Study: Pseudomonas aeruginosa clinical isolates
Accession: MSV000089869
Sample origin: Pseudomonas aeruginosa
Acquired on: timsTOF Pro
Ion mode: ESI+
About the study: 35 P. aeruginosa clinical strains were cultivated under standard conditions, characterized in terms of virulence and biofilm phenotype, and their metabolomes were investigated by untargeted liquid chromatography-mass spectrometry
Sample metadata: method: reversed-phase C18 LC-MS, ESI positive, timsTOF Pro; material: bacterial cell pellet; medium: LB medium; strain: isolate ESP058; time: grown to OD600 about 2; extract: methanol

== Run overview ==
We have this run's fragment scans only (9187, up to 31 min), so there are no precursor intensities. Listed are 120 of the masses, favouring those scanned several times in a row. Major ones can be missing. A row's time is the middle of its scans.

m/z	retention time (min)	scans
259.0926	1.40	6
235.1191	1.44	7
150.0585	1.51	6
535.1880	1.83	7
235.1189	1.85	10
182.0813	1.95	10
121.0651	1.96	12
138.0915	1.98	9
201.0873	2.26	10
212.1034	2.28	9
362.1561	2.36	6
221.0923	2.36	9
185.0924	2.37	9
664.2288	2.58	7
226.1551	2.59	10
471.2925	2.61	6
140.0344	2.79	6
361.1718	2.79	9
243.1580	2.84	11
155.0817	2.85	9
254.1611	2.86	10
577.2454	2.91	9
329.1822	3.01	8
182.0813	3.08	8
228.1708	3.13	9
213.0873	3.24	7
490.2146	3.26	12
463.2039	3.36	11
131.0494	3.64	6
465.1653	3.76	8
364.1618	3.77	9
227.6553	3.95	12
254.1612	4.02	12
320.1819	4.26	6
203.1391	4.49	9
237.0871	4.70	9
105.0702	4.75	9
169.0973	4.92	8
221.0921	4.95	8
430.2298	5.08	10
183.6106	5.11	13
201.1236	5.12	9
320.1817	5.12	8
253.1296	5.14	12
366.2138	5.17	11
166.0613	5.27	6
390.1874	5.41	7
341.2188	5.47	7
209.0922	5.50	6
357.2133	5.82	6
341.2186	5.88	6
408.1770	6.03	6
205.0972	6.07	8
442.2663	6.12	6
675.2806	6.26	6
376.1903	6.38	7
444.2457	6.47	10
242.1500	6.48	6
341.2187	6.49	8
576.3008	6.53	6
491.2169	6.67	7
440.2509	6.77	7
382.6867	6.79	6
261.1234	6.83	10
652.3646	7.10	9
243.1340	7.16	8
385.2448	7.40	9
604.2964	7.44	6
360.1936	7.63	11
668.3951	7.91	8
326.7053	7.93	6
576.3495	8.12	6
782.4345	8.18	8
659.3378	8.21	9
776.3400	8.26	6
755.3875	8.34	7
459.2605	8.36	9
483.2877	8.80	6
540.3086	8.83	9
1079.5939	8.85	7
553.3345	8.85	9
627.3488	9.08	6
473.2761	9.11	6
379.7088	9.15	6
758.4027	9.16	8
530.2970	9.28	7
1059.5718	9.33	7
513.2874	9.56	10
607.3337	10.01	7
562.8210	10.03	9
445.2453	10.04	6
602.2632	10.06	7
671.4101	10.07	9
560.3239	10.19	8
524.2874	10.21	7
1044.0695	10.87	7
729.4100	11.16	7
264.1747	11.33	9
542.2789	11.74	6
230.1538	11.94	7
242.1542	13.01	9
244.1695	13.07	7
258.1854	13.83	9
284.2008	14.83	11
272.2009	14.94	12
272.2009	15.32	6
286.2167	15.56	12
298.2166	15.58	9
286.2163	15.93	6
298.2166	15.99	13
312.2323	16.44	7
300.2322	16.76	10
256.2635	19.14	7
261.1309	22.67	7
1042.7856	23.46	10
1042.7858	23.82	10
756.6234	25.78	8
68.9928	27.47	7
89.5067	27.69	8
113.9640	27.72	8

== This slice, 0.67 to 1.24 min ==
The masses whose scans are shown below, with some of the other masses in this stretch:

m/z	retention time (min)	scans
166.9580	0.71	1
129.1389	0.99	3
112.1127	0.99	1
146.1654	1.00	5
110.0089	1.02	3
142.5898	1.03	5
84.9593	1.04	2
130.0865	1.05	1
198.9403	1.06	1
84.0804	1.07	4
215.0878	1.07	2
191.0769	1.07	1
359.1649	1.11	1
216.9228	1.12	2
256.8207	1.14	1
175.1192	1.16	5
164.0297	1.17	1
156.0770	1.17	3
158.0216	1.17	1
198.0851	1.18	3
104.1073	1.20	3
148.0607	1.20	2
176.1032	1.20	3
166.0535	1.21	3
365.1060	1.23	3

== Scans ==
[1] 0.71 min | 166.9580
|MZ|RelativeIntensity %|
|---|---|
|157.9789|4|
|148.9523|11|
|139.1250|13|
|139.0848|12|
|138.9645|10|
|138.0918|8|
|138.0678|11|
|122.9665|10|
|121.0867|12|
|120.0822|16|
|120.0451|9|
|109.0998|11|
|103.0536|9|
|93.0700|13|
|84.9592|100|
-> No annotation.

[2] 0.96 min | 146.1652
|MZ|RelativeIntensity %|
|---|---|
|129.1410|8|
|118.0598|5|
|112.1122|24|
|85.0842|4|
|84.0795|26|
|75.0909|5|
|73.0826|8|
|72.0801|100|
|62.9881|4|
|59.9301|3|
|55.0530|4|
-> C7H19N3, seen as [M+H]+. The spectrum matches spermidine, NCCCCNCCCN (MSI level 2). (Organic nitrogen compounds / Organonitrogen compounds).
Fragment ions: 75.0909 = C3H11N2+; 72.0801 = C4H10N+

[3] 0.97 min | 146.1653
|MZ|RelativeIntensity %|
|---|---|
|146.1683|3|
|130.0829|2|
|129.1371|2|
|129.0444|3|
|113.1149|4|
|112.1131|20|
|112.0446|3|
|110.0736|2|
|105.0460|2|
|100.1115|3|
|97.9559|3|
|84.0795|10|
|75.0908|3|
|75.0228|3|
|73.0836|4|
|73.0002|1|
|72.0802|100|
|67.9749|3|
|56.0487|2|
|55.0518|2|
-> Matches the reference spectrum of spermidine. Formula C7H19N3, ion [M+H]+, structure C(CN)CNCCCCN. Class: Organic nitrogen compounds / Organonitrogen compounds.
Fragment ions: 75.0908 = C3H11N2+; 72.0802 = C4H10N+

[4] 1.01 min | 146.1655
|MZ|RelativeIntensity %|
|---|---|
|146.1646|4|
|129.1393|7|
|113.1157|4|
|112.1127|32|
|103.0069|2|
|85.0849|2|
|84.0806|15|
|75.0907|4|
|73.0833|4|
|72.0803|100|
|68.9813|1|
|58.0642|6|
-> C7H19N3, seen as [M+H]+. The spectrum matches spermidine, C(CCCN)NCCCN (MSI level 2).
Fragment ions: 146.1646 = C7H20N3+ (precursor); 129.1393 = C7H17N2+; 72.0803 = C4H10N+; 58.0642 = C3H8N+

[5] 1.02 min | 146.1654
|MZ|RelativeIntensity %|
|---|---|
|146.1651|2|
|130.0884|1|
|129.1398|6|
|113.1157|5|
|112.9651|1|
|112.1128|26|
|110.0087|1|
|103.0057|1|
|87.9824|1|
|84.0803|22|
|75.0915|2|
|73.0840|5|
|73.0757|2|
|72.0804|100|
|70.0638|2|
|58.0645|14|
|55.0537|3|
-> [M+H]+, C7H19N3, NCCCCNCCCN, spermidine [level 2].
Fragment ions: 146.1651 = C7H20N3+ (precursor); 75.0915 = C3H11N2+; 72.0804 = C4H10N+; 58.0645 = C3H8N+; 55.0537 = C4H7+

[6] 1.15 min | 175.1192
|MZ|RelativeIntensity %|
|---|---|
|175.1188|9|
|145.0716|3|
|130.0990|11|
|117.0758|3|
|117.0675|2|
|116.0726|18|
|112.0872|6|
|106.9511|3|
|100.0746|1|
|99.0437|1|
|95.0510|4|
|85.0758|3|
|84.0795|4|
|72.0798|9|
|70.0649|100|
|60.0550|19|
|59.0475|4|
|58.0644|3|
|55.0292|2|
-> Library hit: Arginine; C6H14N4O2; [M+H]+; C(CNC(=N)N)CC(N)C(=O)O. (Organic acids and derivatives / Carboxylic acids and derivatives).
Fragment ions: 175.1188 = C6H15N4O2+ (precursor); 112.0872 = C5H10N3+; 70.0649 = C4H8N+

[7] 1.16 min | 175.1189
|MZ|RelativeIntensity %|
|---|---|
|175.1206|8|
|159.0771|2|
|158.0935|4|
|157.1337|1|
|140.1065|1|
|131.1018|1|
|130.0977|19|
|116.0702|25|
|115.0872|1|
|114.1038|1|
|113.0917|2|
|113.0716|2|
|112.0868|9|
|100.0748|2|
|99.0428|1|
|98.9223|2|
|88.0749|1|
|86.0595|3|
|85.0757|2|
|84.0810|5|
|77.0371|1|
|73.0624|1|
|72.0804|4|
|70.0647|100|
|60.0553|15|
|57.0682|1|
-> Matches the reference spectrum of Arginine. Formula C6H14N4O2, ion [M+H]+, structure N=C(N)NCCCC(N)C(=O)O. Compound class: Carboxylic acids and derivatives.
Fragment ions: 175.1206 = C6H15N4O2+ (precursor); 158.0935 = C6H12N3O2+; 130.0977 = C5H12N3O+; 116.0702 = C5H10NO2+; 112.0868 = C5H10N3+; 72.0804 = C4H10N+; 70.0647 = C4H8N+

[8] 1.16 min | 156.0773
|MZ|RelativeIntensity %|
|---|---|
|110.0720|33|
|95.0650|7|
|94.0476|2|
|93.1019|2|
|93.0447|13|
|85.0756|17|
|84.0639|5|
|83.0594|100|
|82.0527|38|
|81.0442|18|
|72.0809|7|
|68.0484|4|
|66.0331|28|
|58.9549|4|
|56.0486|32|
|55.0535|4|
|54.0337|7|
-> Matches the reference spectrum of histidine. Formula C6H9N3O2, ion [M+H]+, structure NC(Cc1cnc[nH]1)C(=O)O. Compound class: Organic acids and derivatives > Carboxylic acids and derivatives.
Fragment ions: 110.0720 = C5H8N3+ histidine immonium; 93.0447 = C5H5N2+; 81.0442 = C4H5N2+; 66.0331 = C4H4N+; 56.0486 = C3H6N+; 54.0337 = C3H4N+

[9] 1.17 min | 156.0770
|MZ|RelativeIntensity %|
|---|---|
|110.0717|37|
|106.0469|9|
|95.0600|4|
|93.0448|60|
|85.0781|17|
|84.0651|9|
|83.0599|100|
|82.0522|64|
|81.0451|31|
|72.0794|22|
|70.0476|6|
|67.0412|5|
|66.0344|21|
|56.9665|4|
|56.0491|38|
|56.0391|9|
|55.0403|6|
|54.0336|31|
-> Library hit: histidine; C6H9N3O2; [M+H]+; NC(Cc1cnc[nH]1)C(=O)O.
Fragment ions: 110.0717 = C5H8N3+ histidine immonium; 95.0600 = C5H7N2+; 93.0448 = C5H5N2+; 83.0599 = C4H7N2+; 81.0451 = C4H5N2+; 66.0344 = C4H4N+; 56.0491 = C3H6N+; 54.0336 = C3H4N+

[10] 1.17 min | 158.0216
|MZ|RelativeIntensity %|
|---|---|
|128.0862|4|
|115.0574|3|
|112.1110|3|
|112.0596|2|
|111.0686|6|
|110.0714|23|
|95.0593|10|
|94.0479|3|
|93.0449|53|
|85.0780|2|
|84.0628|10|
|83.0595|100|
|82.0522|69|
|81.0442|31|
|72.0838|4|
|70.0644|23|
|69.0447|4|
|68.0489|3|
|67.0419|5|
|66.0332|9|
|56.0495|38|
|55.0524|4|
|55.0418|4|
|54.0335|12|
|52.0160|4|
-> Ion formula C4H9KNO3+; adduct and structure open. Another ion of the same compound would help confirm this. Some main peaks are unassigned, so the spectrum may be mixed.

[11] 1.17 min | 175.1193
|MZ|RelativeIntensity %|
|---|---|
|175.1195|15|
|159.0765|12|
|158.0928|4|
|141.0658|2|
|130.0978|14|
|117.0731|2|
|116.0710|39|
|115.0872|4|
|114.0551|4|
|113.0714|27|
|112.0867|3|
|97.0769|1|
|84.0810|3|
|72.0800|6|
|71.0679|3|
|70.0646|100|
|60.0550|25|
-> Arginine, C6H14N4O2, [M+H]+, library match (level 2). SMILES N=C(N)NCCCC(N)C(=O)O. Belongs to Organic acids and derivatives > Carboxylic acids and derivatives.
Fragment ions: 175.1195 = C6H15N4O2+ (precursor); 158.0928 = C6H12N3O2+; 130.0978 = C5H12N3O+; 116.0710 = C5H10NO2+; 112.0867 = C5H10N3+; 72.0800 = C4H10N+; 70.0646 = C4H8N+

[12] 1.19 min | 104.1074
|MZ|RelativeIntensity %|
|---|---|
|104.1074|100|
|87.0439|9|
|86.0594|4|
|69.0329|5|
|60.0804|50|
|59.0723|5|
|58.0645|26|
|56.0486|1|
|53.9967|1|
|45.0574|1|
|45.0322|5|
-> Choline, C[N+](C)(C)CCO; C5H14NO, [M]+. No standard was run. Confidence 0.93. Likely class: Organonitrogen compounds.
Fragment ions: 104.1074 = C5H14NO+ (precursor); 60.0804 = C3H10N+ protonated trimethylamine; 58.0645 = C3H8N+ dimethyliminium
Candidates for C5H14NO [M]+, with the chance of each: Choline, C[N+](C)(C)CCO: 0.93; not listed: 0.07

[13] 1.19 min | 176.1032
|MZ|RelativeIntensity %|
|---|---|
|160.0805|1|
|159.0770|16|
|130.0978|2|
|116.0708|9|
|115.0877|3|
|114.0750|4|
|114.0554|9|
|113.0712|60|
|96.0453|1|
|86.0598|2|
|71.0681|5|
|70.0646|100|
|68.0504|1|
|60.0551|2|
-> [M+H]+, C6H13N3O3, NC(=O)NCCCC(N)C(=O)O, Citrulline [level 2]. Class: Organic acids and derivatives / Carboxylic acids and derivatives.
Fragment ions: 159.0770 = C6H11N2O3+; 130.0978 = C5H12N3O+; 116.0708 = C5H10NO2+; 114.0554 = C5H8NO2+; 113.0712 = C5H9N2O+; 96.0453 = C5H6NO+; 86.0598 = C4H8NO+; 70.0646 = C4H8N+; 68.0504 = C4H6N+

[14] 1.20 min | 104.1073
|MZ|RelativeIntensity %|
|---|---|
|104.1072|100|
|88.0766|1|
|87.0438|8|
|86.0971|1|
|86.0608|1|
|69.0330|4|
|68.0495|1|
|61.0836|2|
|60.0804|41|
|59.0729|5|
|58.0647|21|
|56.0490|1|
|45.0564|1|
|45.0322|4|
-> Choline, C[N+](C)(C)CCO; C5H14NO, [M]+. No standard was run. Confidence 0.91. Likely class: Organonitrogen compounds.
Fragment ions: 104.1072 = C5H14NO+ (precursor); 60.0804 = C3H10N+ protonated trimethylamine; 58.0647 = C3H8N+ dimethyliminium
Candidates for C5H14NO [M]+, with the chance of each: Choline, C[N+](C)(C)CCO: 0.91; not listed: 0.09

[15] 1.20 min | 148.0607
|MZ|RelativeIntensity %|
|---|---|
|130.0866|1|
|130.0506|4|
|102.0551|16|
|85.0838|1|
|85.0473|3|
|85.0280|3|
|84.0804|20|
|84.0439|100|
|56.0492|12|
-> Neutral formula C5H9NO4 ([M+H]+); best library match glutamic acid, SMILES NC(CCC(=O)O)C(=O)O. Class: Carboxylic acids and derivatives.
Fragment ions: 130.0506 = C5H8NO3+; 102.0551 = C4H8NO2+; 85.0280 = C4H5O2+; 84.0439 = C4H6NO+; 56.0492 = C3H6N+

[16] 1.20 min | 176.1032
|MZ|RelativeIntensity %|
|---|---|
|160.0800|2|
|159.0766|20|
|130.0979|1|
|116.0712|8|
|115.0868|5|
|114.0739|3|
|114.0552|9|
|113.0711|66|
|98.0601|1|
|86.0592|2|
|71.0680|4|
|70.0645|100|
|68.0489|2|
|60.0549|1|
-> C6H13N3O3, seen as [M+H]+. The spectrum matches Citrulline, C(CNC(N)=O)CC(N)C(=O)O (MSI level 2). Class: Organic acids and derivatives / Carboxylic acids and derivatives.
Fragment ions: 159.0766 = C6H11N2O3+; 116.0712 = C5H10NO2+; 115.0868 = C5H11N2O+; 114.0552 = C5H8NO2+; 113.0711 = C5H9N2O+; 86.0592 = C4H8NO+; 70.0645 = C4H8N+

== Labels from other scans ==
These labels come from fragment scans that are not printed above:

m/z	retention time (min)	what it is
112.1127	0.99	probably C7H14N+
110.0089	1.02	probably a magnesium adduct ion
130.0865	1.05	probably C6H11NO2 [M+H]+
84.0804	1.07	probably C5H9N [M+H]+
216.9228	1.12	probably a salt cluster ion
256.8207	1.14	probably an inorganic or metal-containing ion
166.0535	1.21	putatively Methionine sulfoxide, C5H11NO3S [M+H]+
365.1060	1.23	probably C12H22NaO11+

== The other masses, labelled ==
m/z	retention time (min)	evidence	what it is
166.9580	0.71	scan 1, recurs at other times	not assigned (perhaps background, or a peak's tail)
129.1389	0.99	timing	probably [M+H-NH3]+ of the molecule that gives 146.1654 (putatively spermidine)
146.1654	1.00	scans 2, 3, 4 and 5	putatively spermidine, C7H19N3 [M+H]+
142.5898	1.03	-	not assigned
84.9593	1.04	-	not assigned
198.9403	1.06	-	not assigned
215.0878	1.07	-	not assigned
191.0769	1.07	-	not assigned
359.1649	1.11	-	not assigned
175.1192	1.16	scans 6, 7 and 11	putatively Arginine, C6H14N4O2 [M+H]+
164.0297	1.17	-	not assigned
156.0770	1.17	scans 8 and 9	putatively histidine, C6H9N3O2 [M+H]+
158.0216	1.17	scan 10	probably C4H9KNO3+ (the spectrum may be mixed)
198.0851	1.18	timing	probably [M+Na]+ of the molecule that gives 176.1032 (putatively Citrulline)
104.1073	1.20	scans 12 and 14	Choline, C5H14NO [M]+
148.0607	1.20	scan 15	putatively glutamic acid, C5H9NO4 [M+H]+
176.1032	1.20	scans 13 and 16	putatively Citrulline, C6H13N3O3 [M+H]+

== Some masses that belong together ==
- At 1.00 min, 2 masses probably come from one molecule, putatively spermidine (C7H19N3): 146.1654 [M+H]+ and 129.1389 [M+H-NH3]+.
- At 1.20 min, 2 masses probably come from one molecule, putatively Citrulline (C6H13N3O3): 176.1032 [M+H]+ and 198.0851 [M+Na]+.